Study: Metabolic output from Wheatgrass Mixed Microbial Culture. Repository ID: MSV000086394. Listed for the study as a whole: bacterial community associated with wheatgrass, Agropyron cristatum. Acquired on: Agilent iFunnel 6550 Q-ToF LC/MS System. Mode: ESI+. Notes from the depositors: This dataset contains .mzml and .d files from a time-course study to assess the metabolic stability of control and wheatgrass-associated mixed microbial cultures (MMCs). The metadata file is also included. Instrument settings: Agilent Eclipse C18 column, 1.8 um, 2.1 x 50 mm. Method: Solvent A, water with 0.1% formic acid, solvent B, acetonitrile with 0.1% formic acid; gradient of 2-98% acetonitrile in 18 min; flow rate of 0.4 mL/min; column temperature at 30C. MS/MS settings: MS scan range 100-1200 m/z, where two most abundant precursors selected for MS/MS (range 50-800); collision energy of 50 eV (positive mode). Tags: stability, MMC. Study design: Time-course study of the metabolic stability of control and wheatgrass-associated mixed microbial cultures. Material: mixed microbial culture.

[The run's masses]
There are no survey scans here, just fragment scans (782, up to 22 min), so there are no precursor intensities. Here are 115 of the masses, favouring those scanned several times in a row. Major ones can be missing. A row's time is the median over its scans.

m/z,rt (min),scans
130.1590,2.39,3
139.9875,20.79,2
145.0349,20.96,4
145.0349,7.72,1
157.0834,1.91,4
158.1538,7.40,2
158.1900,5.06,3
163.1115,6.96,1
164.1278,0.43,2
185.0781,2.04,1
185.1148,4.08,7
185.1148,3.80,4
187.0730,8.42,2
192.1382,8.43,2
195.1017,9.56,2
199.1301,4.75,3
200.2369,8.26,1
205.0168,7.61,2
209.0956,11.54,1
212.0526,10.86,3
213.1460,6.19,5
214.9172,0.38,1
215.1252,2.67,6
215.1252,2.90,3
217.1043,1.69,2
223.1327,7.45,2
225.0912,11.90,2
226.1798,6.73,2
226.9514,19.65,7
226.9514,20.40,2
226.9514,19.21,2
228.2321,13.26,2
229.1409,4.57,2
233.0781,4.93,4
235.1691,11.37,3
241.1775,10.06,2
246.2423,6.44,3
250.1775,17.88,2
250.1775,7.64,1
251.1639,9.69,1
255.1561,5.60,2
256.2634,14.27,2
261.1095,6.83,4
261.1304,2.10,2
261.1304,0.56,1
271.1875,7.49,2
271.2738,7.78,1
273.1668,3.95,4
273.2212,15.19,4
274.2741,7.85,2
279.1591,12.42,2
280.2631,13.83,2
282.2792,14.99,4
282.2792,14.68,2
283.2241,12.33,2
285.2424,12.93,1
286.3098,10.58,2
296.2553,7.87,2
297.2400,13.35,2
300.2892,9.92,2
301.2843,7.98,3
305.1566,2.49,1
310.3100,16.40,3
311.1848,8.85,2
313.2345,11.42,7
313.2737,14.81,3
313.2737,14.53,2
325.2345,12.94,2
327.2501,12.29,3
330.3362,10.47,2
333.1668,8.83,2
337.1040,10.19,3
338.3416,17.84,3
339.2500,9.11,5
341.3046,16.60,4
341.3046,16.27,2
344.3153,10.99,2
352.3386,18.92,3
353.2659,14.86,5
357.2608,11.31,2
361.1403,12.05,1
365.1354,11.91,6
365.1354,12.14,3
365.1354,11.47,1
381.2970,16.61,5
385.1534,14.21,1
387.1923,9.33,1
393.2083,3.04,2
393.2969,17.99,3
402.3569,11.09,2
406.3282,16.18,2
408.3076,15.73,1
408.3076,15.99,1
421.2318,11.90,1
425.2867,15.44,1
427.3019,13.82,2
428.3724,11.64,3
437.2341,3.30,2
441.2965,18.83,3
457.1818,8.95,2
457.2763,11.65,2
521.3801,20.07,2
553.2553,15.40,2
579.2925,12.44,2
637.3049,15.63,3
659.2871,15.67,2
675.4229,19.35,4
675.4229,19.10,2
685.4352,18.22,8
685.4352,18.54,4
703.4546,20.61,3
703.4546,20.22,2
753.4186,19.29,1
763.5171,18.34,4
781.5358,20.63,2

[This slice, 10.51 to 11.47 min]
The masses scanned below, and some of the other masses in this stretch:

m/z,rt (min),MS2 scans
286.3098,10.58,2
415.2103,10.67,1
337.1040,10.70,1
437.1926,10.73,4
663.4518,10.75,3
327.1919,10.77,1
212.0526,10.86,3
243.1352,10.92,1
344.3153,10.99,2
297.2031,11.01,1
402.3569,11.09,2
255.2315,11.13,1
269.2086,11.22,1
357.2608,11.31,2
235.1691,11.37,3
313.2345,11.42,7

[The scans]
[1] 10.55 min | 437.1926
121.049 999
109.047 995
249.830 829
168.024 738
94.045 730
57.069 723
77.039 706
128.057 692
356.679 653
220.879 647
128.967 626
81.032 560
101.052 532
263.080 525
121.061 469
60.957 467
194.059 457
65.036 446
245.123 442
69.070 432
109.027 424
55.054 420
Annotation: Fragments with one fitting formula: 121.049 C4H9O4+, 77.039 C6H5+, 69.070 C5H9+, 57.069 C4H9+, 55.054 C4H7+.

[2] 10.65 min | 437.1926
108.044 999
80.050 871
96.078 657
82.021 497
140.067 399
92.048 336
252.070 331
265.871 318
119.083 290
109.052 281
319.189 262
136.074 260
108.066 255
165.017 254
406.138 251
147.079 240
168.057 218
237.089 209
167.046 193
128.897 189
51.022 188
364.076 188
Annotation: Fragments with one fitting formula: 108.044 C6H6NO+, 80.050 C5H6N+.

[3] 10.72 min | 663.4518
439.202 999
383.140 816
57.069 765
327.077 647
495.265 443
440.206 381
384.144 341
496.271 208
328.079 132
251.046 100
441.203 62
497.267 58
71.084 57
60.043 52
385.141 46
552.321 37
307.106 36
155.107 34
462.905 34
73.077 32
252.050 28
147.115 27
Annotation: [M+H]+ of C42H63O4P; probably Tris(2,4-di-tert-butylphenyl)phosphate, CC(C)(C)c1ccc(OP(=O)(Oc2ccc(C(C)(C)C)cc2C(C)(C)C)Oc2ccc(C(C)(C)C)cc2C(C)(C)C)c(C(C)(C)C)c1 or a near isomer. Likely class: Organic phosphoric acids and derivatives.
Annotated peaks: 496.271 C30H41O4P+•; 495.265 C30H40O4P+; 439.202 C26H32O4P+; 383.140 C22H24O4P+; 327.077 C18H16O4P+; 251.046 C12H12O4P+; 71.084 C5H11+; 57.069 C4H9+
Possible structures for C42H63O4P [M+H]+ (probability): Tris(2,4-di-tert-butylphenyl)phosphate, CC(C)(C)c1ccc(OP(=O)(Oc2ccc(C(C)(C)C)cc2C(C)(C)C)Oc2ccc(C(C)(C)C)cc2C(C)(C)C)c(C(C)(C)C)c1 (39%); tris(3,5-ditert-butylphenyl) phosphate, CC(C)(C)c1cc(OP(=O)(Oc2cc(C(C)(C)C)cc(C(C)(C)C)c2)Oc2cc(C(C)(C)C)cc(C(C)(C)C)c2)cc(C(C)(C)C)c1 (3%); other (58%)

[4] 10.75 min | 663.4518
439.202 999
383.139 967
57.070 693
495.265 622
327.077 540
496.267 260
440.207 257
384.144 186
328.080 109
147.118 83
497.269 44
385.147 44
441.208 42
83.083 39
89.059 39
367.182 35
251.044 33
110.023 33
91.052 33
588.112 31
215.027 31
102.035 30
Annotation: [M+H]+ of C42H63O4P; probably Tris(2,4-di-tert-butylphenyl)phosphate, CC(C)(C)c1ccc(OP(=O)(Oc2ccc(C(C)(C)C)cc2C(C)(C)C)Oc2ccc(C(C)(C)C)cc2C(C)(C)C)c(C(C)(C)C)c1 or a near isomer. Likely class: Organic phosphoric acids and derivatives.
Annotated peaks: 495.265 C30H40O4P+; 439.202 C26H32O4P+; 383.139 C22H24O4P+; 327.077 C18H16O4P+; 57.070 C4H9+
Possible structures for C42H63O4P [M+H]+ (probability): Tris(2,4-di-tert-butylphenyl)phosphate, CC(C)(C)c1ccc(OP(=O)(Oc2ccc(C(C)(C)C)cc2C(C)(C)C)Oc2ccc(C(C)(C)C)cc2C(C)(C)C)c(C(C)(C)C)c1 (40%); tris(3,5-ditert-butylphenyl) phosphate, CC(C)(C)c1cc(OP(=O)(Oc2cc(C(C)(C)C)cc(C(C)(C)C)c2)Oc2cc(C(C)(C)C)cc(C(C)(C)C)c2)cc(C(C)(C)C)c1 (3%); other (57%)

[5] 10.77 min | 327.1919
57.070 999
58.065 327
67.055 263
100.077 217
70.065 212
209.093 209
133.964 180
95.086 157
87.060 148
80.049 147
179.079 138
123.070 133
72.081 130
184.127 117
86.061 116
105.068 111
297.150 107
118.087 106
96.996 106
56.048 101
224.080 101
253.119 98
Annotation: Fragments with one fitting formula: 95.086 C7H11+, 80.049 C5H6N+, 72.081 C4H10N+, 70.065 C4H8N+, 67.055 C5H7+, 58.065 C3H8N+, 57.070 C4H9+. Often a marker: 70.065 (proline immonium); isomers are possible. Ranked ion formulas (unconfirmed): C16H27N2O5+, score 0.12.

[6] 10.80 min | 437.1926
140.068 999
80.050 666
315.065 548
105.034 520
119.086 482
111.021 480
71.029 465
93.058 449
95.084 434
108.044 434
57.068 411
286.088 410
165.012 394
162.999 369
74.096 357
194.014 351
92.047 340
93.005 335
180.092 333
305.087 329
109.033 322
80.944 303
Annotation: Fragments with one fitting formula: 119.086 C9H11+, 80.050 C5H6N+, 74.096 C4H12N+.

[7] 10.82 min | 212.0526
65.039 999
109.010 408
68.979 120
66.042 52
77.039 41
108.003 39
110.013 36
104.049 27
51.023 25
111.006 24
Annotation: Ion formula C13H10NS+; adduct and structure open. Likely class: Benzothiazoles.
Annotated peaks: 109.010 C6H5S+; 77.039 C6H5+; 68.979 C3HS+; 65.039 C5H5+

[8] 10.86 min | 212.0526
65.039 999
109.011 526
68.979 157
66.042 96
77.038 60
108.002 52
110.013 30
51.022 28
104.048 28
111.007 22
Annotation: Ion formula C13H10NS+; adduct and structure open. Likely class: Benzothiazoles.
Annotated peaks: 109.011 C6H5S+; 77.038 C6H5+; 68.979 C3HS+; 65.039 C5H5+

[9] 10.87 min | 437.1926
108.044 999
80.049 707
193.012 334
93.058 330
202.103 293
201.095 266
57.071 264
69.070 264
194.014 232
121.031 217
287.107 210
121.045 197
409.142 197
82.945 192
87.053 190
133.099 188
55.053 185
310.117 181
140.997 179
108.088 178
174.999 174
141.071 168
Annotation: Fragments with one fitting formula: 108.044 C6H6NO+, 80.049 C5H6N+, 69.070 C5H9+.

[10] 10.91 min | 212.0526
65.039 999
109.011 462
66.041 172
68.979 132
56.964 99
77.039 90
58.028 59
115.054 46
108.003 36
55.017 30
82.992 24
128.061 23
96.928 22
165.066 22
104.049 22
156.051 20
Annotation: Ion formula C13H10NS+; adduct and structure open. Likely class: Benzothiazoles.
Annotated peaks: 115.054 C9H7+ (C4H3NS lost); 109.011 C6H5S+; 77.039 C6H5+; 68.979 C3HS+; 65.039 C5H5+

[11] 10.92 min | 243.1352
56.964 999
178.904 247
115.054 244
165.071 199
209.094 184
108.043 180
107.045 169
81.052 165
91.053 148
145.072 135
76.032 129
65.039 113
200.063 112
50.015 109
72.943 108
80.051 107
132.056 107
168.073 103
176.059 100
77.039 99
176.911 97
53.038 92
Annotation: Fragments with one fitting formula: 77.039 C6H5+, 65.039 C5H5+, 53.038 C4H5+.

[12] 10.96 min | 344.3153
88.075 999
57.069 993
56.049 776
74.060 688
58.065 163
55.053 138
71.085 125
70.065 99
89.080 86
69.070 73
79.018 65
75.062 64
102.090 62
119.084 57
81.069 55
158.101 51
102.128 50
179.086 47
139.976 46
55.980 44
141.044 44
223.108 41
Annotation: C20H42NO3+; most likely C20H41NO3 as [M+H]+. No structure assigned.
Annotated peaks: 102.128 C6H16N+; 102.090 C5H12NO+; 88.075 C4H10NO+; 81.069 C6H9+; 79.018 C5H3O+; 74.060 C3H8NO+; 71.085 C5H11+; 70.065 C4H8N+; 69.070 C5H9+; 58.065 C3H8N+; 57.069 C4H9+; 56.049 C3H6N+; 55.053 C4H7+
Possible structures for C20H41NO3 [M+H]+ (probability): CCCCCCCCCCCCCCCCNC(C(=O)O)C(C)O (15%); CCCCCCCCCCCCCCCCCNC(CO)C(=O)O (5%); 2-[hexadecyl(2-hydroxyethyl)amino]acetic acid, CCCCCCCCCCCCCCCCN(CCO)CC(=O)O (4%); N,N-bis(2-hydroxyethyl)hexadecanamide, CCCCCCCCCCCCCCCC(=O)N(CCO)CCO (4%); other (72%)

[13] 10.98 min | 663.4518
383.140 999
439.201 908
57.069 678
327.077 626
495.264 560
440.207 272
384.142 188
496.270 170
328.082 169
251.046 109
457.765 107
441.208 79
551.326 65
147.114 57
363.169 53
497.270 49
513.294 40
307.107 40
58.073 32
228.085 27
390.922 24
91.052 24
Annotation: [M+H]+ of C42H63O4P; probably Tris(2,4-di-tert-butylphenyl)phosphate, CC(C)(C)c1ccc(OP(=O)(Oc2ccc(C(C)(C)C)cc2C(C)(C)C)Oc2ccc(C(C)(C)C)cc2C(C)(C)C)c(C(C)(C)C)c1 or a near isomer. Likely class: Organic phosphoric acids and derivatives.
Annotated peaks: 551.326 C34H48O4P+; 495.264 C30H40O4P+; 439.201 C26H32O4P+; 383.140 C22H24O4P+; 327.077 C18H16O4P+; 251.046 C12H12O4P+; 57.069 C4H9+
Possible structures for C42H63O4P [M+H]+ (probability): Tris(2,4-di-tert-butylphenyl)phosphate, CC(C)(C)c1ccc(OP(=O)(Oc2ccc(C(C)(C)C)cc2C(C)(C)C)Oc2ccc(C(C)(C)C)cc2C(C)(C)C)c(C(C)(C)C)c1 (40%); tris(3,5-ditert-butylphenyl) phosphate, CC(C)(C)c1cc(OP(=O)(Oc2cc(C(C)(C)C)cc(C(C)(C)C)c2)Oc2cc(C(C)(C)C)cc(C(C)(C)C)c2)cc(C(C)(C)C)c1 (3%); other (57%)

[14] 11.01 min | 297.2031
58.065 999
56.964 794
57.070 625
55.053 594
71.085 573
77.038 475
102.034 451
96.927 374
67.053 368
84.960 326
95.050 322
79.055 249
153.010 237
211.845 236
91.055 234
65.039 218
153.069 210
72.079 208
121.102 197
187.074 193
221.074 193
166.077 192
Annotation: Fragments with one fitting formula: 95.050 C6H7O+, 91.055 C7H7+, 77.038 C6H5+, 67.053 C5H7+, 65.039 C5H5+, 58.065 C3H8N+, 57.070 C4H9+, 55.053 C4H7+. Often a marker: 91.055 (benzyl or tropylium); isomers are possible.

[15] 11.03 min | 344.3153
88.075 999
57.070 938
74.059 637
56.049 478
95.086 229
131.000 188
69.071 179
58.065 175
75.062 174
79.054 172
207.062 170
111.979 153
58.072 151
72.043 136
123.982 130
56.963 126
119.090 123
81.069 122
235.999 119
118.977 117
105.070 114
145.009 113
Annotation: C20H42NO3+; most likely C20H41NO3 as [M+H]+. No structure assigned.
Annotated peaks: 105.070 C8H9+; 95.086 C7H11+; 88.075 C4H10NO+; 81.069 C6H9+; 79.054 C6H7+; 74.059 C3H8NO+; 69.071 C5H9+; 58.065 C3H8N+; 57.070 C4H9+; 56.049 C3H6N+

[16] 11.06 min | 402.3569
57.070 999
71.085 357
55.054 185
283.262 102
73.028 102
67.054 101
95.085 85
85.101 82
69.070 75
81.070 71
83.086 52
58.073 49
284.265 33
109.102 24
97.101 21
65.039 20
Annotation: Tentative composition C23H48NO4+.
Annotated peaks: 283.262 C18H35O2+; 95.085 C7H11+; 85.101 C6H13+; 83.086 C6H11+; 81.070 C6H9+; 73.028 C3H5O2+; 71.085 C5H11+; 69.070 C5H9+; 67.054 C5H7+; 57.070 C4H9+; 55.054 C4H7+

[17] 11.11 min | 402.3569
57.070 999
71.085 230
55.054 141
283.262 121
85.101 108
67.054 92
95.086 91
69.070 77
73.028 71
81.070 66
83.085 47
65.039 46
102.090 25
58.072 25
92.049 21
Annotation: Tentative composition C23H48NO4+.
Annotated peaks: 283.262 C18H35O2+; 95.086 C7H11+; 85.101 C6H13+; 83.085 C6H11+; 81.070 C6H9+; 73.028 C3H5O2+; 71.085 C5H11+; 69.070 C5H9+; 67.054 C5H7+; 65.039 C5H5+; 57.070 C4H9+; 55.054 C4H7+

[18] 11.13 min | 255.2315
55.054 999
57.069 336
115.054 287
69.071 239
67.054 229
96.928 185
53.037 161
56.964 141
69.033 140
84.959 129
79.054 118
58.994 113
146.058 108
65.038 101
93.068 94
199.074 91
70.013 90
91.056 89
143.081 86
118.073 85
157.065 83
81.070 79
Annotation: Ion formula C16H31O2+; adduct and structure open.
Annotated peaks: 81.070 C6H9+; 79.054 C6H7+; 69.071 C5H9+; 69.033 C4H5O+; 67.054 C5H7+; 65.038 C5H5+; 57.069 C4H9+; 55.054 C4H7+
Possible structures for C16H30O2 [M+H]+ (probability): 11Z-Tetradecenyl acetate, CCC=CCCCCCCCCCCOC(C)=O (6%); 7Z-Tetradecenyl acetate, CCCCCCC=CCCCCCCOC(C)=O (4%); other (90%)

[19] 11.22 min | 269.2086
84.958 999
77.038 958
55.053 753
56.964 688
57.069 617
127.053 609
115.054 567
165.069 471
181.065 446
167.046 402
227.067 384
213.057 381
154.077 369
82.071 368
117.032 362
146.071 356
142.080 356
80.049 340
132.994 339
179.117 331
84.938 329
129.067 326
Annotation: Tentative composition C14H30NaO3+. Some main peaks are unassigned, so the spectrum may be mixed.

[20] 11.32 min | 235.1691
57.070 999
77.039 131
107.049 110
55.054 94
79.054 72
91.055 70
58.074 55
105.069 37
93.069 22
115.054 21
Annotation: C15H23O2+; most likely C15H22O2 as [M+H]+. No structure assigned.
Annotated peaks: 107.049 C7H7O+; 91.055 C7H7+; 79.054 C6H7+; 77.039 C6H5+; 57.070 C4H9+; 55.054 C4H7+
Possible structures for C15H22O2 [M+H]+ (probability): 3,5-Ditert-butyl-4-hydroxybenzaldehyde, CC(C)(C)c1cc(C=O)cc(C(C)(C)C)c1O (28%); 3,5-Di-tert-butylsalicylaldehyde, CC(C)(C)c1cc(C=O)c(O)c(C(C)(C)C)c1 (15%); other (57%)

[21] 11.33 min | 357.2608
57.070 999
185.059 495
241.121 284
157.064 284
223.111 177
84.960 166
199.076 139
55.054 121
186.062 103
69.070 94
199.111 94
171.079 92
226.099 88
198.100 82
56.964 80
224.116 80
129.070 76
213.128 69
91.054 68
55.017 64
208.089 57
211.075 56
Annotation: Fragments with one fitting formula: 129.070 C10H9+, 91.054 C7H7+, 69.070 C5H9+, 57.070 C4H9+, 55.054 C4H7+, 55.017 C3H3O+.

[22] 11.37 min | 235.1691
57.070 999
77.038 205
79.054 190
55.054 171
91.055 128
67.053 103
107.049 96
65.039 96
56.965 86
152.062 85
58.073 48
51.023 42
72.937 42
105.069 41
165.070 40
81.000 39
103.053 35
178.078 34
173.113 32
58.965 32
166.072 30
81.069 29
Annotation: C15H23O2+; most likely C15H22O2 as [M+H]+. No structure assigned.
Annotated peaks: 107.049 C7H7O+; 105.069 C8H9+; 91.055 C7H7+; 79.054 C6H7+; 77.038 C6H5+; 67.053 C5H7+; 65.039 C5H5+; 57.070 C4H9+; 55.054 C4H7+; 51.023 C4H3+
Possible structures for C15H22O2 [M+H]+ (probability): 3,5-Ditert-butyl-4-hydroxybenzaldehyde, CC(C)(C)c1cc(C=O)cc(C(C)(C)C)c1O (25%); 3,5-Di-tert-butylsalicylaldehyde, CC(C)(C)c1cc(C=O)c(O)c(C(C)(C)C)c1 (17%); other (58%)

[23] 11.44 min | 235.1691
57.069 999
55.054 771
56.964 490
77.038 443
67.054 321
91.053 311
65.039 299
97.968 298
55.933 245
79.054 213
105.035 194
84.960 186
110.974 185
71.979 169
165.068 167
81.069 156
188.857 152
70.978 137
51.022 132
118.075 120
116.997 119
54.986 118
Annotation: Ion formula C15H23O2+; adduct and structure open.
Annotated peaks: 91.053 C7H7+; 81.069 C6H9+; 79.054 C6H7+; 77.038 C6H5+; 67.054 C5H7+; 65.039 C5H5+; 57.069 C4H9+; 55.054 C4H7+; 51.022 C4H3+

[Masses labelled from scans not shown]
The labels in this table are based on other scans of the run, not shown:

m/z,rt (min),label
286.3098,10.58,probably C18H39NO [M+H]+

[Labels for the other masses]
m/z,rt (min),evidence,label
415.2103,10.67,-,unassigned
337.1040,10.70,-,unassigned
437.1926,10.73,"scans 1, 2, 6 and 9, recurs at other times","unassigned (perhaps background, or a peak's tail)"
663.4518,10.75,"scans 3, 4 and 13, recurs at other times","likely Tris(2,4-di-tert-butylphenyl)phosphate or an isomer, C42H63O4P [M+H]+, usually a lab contaminant (perhaps background, or a peak's tail)"
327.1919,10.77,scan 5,unassigned
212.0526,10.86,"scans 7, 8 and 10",C13H10NS+
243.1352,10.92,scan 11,unassigned
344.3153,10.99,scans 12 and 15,probably C20H41NO3 [M+H]+
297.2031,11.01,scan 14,unassigned
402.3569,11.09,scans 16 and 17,tentatively C23H48NO4+
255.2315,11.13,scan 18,C16H31O2+
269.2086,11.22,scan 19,tentatively C14H30NaO3+ (the spectrum may be mixed)
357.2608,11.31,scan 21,unassigned
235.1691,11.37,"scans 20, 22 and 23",probably C15H22O2 [M+H]+
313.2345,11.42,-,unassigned